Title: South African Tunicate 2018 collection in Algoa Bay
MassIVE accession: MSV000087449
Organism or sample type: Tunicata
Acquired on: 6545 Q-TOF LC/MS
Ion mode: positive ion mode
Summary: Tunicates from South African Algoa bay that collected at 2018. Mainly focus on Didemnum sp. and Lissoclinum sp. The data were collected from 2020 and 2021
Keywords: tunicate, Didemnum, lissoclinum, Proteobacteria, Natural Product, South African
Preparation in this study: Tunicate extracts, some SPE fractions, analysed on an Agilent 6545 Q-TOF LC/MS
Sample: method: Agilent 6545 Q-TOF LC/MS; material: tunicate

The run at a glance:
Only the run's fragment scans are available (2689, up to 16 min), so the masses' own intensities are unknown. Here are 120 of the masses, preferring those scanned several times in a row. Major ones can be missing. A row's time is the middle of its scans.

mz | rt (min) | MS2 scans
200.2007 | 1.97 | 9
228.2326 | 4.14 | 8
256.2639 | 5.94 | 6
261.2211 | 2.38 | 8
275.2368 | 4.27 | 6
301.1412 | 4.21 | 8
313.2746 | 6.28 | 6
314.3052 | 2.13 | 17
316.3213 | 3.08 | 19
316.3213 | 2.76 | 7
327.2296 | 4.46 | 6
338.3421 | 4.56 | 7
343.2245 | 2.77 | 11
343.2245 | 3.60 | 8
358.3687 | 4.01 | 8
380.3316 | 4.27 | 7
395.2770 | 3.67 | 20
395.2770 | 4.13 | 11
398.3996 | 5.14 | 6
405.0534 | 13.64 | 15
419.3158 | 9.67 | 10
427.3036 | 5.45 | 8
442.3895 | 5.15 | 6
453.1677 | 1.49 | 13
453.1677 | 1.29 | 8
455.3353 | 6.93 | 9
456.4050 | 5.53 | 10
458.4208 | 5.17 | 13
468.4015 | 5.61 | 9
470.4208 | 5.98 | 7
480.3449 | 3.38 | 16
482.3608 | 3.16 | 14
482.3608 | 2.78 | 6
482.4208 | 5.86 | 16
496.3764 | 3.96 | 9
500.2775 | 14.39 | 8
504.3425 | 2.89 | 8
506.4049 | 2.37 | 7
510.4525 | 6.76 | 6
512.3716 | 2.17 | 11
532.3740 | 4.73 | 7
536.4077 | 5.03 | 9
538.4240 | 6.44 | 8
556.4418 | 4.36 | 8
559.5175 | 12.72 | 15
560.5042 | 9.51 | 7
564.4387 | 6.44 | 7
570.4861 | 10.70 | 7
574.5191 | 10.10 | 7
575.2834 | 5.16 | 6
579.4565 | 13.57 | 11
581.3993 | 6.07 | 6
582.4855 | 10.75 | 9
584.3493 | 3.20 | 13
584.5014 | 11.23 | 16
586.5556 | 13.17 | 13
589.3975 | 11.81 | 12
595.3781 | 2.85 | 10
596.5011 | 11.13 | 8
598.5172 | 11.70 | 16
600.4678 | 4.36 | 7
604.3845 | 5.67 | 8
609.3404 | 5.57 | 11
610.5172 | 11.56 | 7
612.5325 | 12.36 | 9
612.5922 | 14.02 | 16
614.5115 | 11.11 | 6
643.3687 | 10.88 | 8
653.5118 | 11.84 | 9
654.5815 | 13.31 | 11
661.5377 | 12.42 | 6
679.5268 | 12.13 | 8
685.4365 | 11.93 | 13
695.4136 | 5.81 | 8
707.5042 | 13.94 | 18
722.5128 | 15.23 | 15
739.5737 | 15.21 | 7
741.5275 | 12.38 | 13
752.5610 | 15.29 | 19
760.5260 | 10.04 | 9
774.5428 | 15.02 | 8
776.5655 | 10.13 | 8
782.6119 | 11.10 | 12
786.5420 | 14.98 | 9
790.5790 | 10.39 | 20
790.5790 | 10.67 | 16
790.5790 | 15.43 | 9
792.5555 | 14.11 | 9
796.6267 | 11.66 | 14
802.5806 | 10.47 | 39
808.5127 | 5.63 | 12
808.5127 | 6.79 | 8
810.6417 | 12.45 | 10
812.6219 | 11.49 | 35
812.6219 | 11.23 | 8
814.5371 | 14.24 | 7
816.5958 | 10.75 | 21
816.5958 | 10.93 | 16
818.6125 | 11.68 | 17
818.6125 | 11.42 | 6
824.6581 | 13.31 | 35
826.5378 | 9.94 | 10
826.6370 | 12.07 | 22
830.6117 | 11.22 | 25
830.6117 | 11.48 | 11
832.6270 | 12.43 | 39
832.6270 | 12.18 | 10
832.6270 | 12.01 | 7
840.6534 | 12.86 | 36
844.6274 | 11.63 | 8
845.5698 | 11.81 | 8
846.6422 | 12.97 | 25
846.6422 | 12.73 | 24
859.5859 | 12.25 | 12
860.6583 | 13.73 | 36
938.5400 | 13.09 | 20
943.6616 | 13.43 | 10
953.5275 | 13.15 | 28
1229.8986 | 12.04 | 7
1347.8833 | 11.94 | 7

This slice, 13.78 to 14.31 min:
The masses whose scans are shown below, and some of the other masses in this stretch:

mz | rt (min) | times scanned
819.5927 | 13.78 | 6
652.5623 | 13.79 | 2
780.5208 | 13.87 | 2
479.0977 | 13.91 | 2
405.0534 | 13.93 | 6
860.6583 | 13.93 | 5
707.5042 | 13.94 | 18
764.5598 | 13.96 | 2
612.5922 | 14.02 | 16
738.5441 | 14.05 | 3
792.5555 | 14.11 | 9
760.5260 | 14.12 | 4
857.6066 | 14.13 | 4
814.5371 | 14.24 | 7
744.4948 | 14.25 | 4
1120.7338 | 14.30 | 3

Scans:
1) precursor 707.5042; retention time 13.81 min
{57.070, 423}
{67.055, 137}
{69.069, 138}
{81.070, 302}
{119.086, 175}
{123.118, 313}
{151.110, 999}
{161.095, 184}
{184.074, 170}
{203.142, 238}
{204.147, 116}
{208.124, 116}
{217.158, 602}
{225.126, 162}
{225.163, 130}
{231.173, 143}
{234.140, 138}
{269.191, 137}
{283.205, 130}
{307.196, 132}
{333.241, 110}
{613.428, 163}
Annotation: Small ions: 119.086 C9H11+, 81.070 C6H9+, 69.069 C5H9+, 67.055 C5H7+, 57.070 C4H9+. No confident formula. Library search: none.

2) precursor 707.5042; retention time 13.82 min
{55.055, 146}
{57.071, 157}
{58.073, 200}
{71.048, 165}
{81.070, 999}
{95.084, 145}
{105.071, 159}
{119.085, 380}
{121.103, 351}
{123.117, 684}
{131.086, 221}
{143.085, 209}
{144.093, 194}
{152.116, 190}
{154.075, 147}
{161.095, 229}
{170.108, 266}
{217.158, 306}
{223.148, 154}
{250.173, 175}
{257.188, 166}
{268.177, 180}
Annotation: Small ions: 143.085 C11H11+, 123.117 C9H15+, 119.085 C9H11+, 81.070 C6H9+, 55.055 C4H7+. No confident formula. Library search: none.

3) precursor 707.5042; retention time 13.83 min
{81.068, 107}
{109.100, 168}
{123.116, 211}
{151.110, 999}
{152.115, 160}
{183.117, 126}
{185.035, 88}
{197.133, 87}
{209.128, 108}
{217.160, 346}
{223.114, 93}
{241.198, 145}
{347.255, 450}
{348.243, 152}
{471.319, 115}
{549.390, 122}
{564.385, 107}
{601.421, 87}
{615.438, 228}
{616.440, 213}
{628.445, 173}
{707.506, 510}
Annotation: Mass differences fit C3H9NO2 to 616.440. Small ions: 123.116 C9H15+. No confident formula. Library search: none.

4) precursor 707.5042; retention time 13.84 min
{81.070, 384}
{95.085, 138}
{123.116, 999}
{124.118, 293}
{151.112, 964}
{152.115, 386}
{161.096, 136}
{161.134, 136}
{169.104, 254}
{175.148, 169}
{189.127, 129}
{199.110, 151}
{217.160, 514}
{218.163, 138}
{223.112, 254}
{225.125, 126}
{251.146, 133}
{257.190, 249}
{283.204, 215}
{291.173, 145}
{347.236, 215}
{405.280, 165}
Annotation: Small ions: 151.112 C10H15O+, 123.116 C9H15+, 95.085 C7H11+, 81.070 C6H9+. No confident formula. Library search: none.

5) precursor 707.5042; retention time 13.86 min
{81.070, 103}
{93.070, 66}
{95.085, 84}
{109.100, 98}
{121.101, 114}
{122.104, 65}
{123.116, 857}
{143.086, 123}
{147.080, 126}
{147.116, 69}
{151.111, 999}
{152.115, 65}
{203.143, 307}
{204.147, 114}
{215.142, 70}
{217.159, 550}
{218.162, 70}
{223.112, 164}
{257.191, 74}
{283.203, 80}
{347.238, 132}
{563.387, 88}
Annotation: Small ions: 147.116 C11H15+, 143.086 C11H11+, 123.116 C9H15+, 121.101 C9H13+, 95.085 C7H11+, 93.070 C7H9+, 81.070 C6H9+. Candidate ion formulas, none certain: C36H71N2O11+, score 0.13. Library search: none.

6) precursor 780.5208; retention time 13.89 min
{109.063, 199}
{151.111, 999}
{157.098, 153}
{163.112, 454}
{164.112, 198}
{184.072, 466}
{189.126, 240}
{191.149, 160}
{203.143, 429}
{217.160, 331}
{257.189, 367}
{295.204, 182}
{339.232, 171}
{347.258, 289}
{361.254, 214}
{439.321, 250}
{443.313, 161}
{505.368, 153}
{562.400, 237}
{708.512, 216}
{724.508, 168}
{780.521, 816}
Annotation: Small ions: 163.112 C11H15O+. No confident formula. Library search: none.

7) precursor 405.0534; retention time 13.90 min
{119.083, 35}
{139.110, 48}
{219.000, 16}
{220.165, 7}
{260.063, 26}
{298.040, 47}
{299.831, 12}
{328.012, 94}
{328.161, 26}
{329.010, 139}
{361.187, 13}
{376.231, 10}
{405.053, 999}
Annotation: Best ion formula, uncertain: C24H18ClS2+. A better scan would help confirm this.

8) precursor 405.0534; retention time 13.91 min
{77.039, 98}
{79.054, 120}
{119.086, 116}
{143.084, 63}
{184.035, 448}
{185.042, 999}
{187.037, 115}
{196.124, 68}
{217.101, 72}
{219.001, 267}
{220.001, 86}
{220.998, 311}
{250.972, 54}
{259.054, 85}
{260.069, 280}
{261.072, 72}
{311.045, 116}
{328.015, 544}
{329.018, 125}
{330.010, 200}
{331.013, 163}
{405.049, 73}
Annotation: Ion C24H18ClS2+, likely [M]+ of C24H18ClS2; structure open. (p = 0.74).
Assigned peaks: 77.039 C6H5+; 79.054 C6H7+; 119.086 C9H11+; 184.035 C12H8S+•; 185.042 C12H9S+; 217.101 C17H13+; 328.015 C18H13ClS2+•; 405.049 precursor
Structure candidates for C24H18ClS2 [M]+, most likely first: (4-chlorophenyl)-phenyl-(4-phenylsulfanylphenyl)sulfanium, Clc1ccc([S+](c2ccccc2)c2ccc(Sc3ccccc3)cc2)cc1, p=7%; Clc1cc([S+](c2ccccc2)c2ccccc2)ccc1Sc1ccccc1 (in silico), p=3%; not listed, p=90%

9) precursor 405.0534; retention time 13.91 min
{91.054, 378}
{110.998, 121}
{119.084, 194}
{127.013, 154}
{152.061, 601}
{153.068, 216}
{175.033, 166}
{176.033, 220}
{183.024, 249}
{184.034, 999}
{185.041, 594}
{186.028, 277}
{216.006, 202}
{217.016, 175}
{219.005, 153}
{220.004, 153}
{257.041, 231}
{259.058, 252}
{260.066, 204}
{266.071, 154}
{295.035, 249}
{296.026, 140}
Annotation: Ion C24H18ClS2+, likely [M]+ of C24H18ClS2; structure open. A better scan would help confirm this. (p = 0.72).
Assigned peaks: 91.054 C7H7+; 184.034 C12H8S+•; 185.041 C12H9S+; 216.006 C12H8S2+•; 259.058 C18H11S+; 260.066 C18H12S+•; 295.035 C18H12ClS+

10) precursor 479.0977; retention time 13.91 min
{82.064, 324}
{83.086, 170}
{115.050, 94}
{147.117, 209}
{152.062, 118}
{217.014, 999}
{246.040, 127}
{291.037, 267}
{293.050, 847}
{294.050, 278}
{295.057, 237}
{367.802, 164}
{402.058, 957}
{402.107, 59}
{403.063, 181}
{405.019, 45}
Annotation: Small ions: 147.117 C11H15+, 115.050 C4H7N2O2+, 83.086 C6H11+. No confident formula. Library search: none.

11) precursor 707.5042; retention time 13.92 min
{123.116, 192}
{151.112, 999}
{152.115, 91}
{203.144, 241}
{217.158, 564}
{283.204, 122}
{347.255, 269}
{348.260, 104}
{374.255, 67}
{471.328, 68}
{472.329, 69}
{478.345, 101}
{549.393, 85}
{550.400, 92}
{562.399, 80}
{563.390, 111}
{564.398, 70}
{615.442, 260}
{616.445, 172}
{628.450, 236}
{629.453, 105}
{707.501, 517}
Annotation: Small ions: 151.112 C10H15O+, 123.116 C9H15+. No confident formula. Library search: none.

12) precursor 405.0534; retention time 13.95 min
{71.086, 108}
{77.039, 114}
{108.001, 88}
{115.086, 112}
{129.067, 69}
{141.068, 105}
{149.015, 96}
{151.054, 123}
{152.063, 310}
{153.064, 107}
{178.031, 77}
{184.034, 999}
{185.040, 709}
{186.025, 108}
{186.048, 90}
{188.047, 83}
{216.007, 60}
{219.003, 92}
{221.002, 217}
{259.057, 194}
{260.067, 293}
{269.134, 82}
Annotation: Best ion formula, uncertain: C24H18ClS2+.

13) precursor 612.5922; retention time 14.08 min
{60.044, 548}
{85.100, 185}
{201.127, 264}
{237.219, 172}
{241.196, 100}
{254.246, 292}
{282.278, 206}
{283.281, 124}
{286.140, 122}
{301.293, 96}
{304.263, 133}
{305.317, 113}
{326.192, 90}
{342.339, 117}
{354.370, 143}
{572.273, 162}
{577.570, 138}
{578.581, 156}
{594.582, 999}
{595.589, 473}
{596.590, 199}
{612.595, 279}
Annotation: Composition C38H78NO4+; not identified further. (p = 0.97).
Assigned peaks: 60.044 C2H6NO+; 241.196 C18H25+; 254.246 C16H32NO+; 282.278 C18H36NO+; 304.263 C20H34NO+; 594.582 C38H76NO3+; 612.595 precursor

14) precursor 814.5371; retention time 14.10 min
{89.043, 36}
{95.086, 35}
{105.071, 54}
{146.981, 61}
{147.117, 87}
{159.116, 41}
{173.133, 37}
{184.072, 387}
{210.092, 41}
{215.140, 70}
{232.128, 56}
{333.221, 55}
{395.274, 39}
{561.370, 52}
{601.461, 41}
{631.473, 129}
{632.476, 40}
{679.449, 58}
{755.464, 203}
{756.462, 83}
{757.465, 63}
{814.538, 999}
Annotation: Composition C45H78NNaO8P+; not identified further. A better scan would help confirm this. (p = 0.91).
Assigned peaks: 95.086 C7H11+; 147.117 C11H15+; 173.133 C13H17+; 210.092 C14H12NO+; 215.140 C13H20NaO+; 333.221 C24H29O+; 395.274 C30H35+; 755.464 C42H69NaO8P+; 757.465 C41H69NNaO8P+•; 814.538 precursor

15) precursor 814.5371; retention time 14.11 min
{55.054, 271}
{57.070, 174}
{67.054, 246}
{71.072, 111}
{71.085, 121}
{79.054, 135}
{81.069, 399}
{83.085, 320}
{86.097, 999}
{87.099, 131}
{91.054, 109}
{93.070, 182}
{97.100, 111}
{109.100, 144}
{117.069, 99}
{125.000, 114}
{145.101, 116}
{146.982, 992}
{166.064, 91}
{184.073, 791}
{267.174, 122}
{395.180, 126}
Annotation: Best ion formula, uncertain: C45H78NNaO8P+.
Assigned peaks: 55.054 C4H7+; 57.070 C4H9+; 67.054 C5H7+; 71.085 C5H11+; 79.054 C6H7+; 81.069 C6H9+; 83.085 C6H11+; 86.097 C5H12N+; 91.054 C7H7+; 93.070 C7H9+; 97.100 C7H13+; 145.101 C11H13+; 146.982 C2H5NaO4P+; 267.174 C19H23O+

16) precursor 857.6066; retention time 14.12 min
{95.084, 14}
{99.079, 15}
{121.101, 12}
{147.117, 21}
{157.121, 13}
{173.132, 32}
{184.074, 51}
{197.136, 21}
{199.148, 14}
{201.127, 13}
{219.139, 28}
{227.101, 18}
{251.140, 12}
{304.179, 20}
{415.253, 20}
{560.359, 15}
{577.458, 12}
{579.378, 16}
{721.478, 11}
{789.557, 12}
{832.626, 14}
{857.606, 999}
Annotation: Small ions: 173.132 C13H17+, 147.117 C11H15+, 121.101 C9H13+. No confident formula. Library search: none.

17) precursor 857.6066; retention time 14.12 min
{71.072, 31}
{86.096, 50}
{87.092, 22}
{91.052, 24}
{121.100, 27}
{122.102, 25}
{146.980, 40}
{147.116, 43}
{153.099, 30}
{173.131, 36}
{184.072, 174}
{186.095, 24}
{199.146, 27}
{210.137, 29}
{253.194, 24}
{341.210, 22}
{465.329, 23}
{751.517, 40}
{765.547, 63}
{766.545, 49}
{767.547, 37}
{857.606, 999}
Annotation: Mass differences fit C3H9NO2 to 766.545. Small ions: 147.116 C11H15+, 87.092 C4H11N2+, 86.096 C5H12N+. No confident formula. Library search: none.

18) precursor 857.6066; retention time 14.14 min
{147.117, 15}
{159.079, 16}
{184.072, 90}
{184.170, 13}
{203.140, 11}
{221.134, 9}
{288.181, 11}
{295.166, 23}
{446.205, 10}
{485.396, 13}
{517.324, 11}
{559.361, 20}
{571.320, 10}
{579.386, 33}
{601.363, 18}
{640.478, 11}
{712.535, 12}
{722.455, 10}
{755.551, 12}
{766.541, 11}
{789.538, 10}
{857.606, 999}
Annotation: Mass differences fit C3H9NO2 to 766.541. Small ions: 147.117 C11H15+. No confident formula. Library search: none.

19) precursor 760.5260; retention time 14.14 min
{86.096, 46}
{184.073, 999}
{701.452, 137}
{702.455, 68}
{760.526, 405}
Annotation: Best ion formula, uncertain: C42H76NNaO7P+. (p = 0.78). Class: Glycerophospholipids.
Assigned peaks: 86.096 C5H12N+; 701.452 C39H67NaO7P+; 760.526 precursor

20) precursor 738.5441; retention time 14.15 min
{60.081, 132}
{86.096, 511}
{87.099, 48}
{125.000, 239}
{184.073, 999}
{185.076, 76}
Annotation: Lipid: PC O-34:5 (C42H76NO7P, [M+H]+).
Assigned peaks: 60.081 C3H10N+; 86.096 C5H12N+; 125.000 C2H6O4P+

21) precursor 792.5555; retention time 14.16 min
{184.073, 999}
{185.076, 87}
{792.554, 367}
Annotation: Ion C45H79NO8P+, likely [M+H]+ of C45H78NO8P; structure open. (p = 0.91) Class: Glycerophospholipids.

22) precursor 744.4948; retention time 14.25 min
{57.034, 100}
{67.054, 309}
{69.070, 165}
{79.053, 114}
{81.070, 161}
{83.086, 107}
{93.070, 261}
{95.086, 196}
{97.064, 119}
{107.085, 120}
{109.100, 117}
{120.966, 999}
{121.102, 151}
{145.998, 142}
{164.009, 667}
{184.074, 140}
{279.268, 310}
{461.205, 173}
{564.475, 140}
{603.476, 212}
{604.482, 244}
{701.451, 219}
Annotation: Composition C41H72NNaO7P+; not identified further. (p = 0.98). Class: Glycerophospholipids.
Assigned peaks: 57.034 C3H5O+; 67.054 C5H7+; 69.070 C5H9+; 79.053 C6H7+; 81.070 C6H9+; 83.086 C6H11+; 93.070 C7H9+; 95.086 C7H11+; 107.085 C8H11+; 109.100 C8H13+; 121.102 C9H13+; 145.998 C2H6NNaO3P+; 164.009 C2H8NNaO4P+; 279.268 C19H35O+; 461.205 C23H35NaO6P+; 701.451 C39H67NaO7P+

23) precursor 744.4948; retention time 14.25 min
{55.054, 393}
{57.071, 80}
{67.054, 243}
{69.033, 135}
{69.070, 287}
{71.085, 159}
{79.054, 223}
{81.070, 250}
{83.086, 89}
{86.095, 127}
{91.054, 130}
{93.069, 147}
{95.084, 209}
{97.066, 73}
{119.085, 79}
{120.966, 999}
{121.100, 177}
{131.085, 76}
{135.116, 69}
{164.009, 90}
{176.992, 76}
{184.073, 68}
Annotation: Composition C41H72NNaO7P+; not identified further. (p = 0.95). Class: Glycerophospholipids. A better scan would help confirm this.
Assigned peaks: 55.054 C4H7+; 67.054 C5H7+; 69.033 C4H5O+; 69.070 C5H9+; 71.085 C5H11+; 79.054 C6H7+; 81.070 C6H9+; 83.086 C6H11+; 86.095 C5H12N+; 91.054 C7H7+; 93.069 C7H9+; 119.085 C9H11+; 131.085 C10H11+; 135.116 C10H15+; 164.009 C2H8NNaO4P+; 176.992 C3H7NaO5P+

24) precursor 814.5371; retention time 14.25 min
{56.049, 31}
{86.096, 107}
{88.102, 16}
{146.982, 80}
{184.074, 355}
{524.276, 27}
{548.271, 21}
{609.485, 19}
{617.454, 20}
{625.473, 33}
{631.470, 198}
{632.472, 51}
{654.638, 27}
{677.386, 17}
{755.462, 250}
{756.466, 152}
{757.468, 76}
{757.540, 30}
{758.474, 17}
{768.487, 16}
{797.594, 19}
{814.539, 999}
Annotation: Best ion formula, uncertain: C45H78NNaO8P+. (p = 0.54).
Assigned peaks: 56.049 C3H6N+; 86.096 C5H12N+; 146.982 C2H5NaO4P+; 755.462 C42H69NaO8P+; 756.466 C42H70NaO8P+•; 814.539 precursor

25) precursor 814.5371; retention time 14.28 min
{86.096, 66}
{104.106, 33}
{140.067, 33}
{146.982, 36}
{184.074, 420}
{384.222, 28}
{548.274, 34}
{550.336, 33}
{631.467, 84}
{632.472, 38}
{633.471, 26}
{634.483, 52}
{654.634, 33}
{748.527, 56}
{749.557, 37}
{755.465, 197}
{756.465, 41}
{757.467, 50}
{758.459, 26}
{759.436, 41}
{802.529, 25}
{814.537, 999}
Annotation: Composition C45H78NNaO8P+; not identified further. (p = 0.92). Class: Glycerophospholipids. A better scan would help confirm this.
Assigned peaks: 86.096 C5H12N+; 140.067 C5H11NNaO2+; 146.982 C2H5NaO4P+; 755.465 C42H69NaO8P+; 814.537 precursor

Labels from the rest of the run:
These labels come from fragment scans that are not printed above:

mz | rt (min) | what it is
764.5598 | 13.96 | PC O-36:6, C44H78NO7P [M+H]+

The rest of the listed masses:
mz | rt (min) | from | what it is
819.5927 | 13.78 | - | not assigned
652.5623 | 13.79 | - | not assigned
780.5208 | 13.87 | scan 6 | not assigned
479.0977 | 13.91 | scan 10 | not assigned
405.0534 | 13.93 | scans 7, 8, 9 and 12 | probably C24H18ClS2 [M]+
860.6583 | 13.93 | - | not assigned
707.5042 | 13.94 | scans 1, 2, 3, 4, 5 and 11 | not assigned
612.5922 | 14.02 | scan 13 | C38H78NO4+
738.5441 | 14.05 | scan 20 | PC O-34:5, C42H76NO7P [M+H]+
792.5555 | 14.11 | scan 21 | probably C45H78NO8P [M+H]+
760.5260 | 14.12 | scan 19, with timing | probably [M+Na]+ of the molecule that gives 738.5441 (PC O-34:5)
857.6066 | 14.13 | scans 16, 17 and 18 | not assigned
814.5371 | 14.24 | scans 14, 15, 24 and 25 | probably C45H78NNaO8P+
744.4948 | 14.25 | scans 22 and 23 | C41H72NNaO7P+
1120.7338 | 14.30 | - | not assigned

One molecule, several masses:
- At 14.05 min, 2 masses probably come from one molecule, PC O-34:5 (C42H76NO7P): 738.5441 [M+H]+ and 760.5260 [M+Na]+.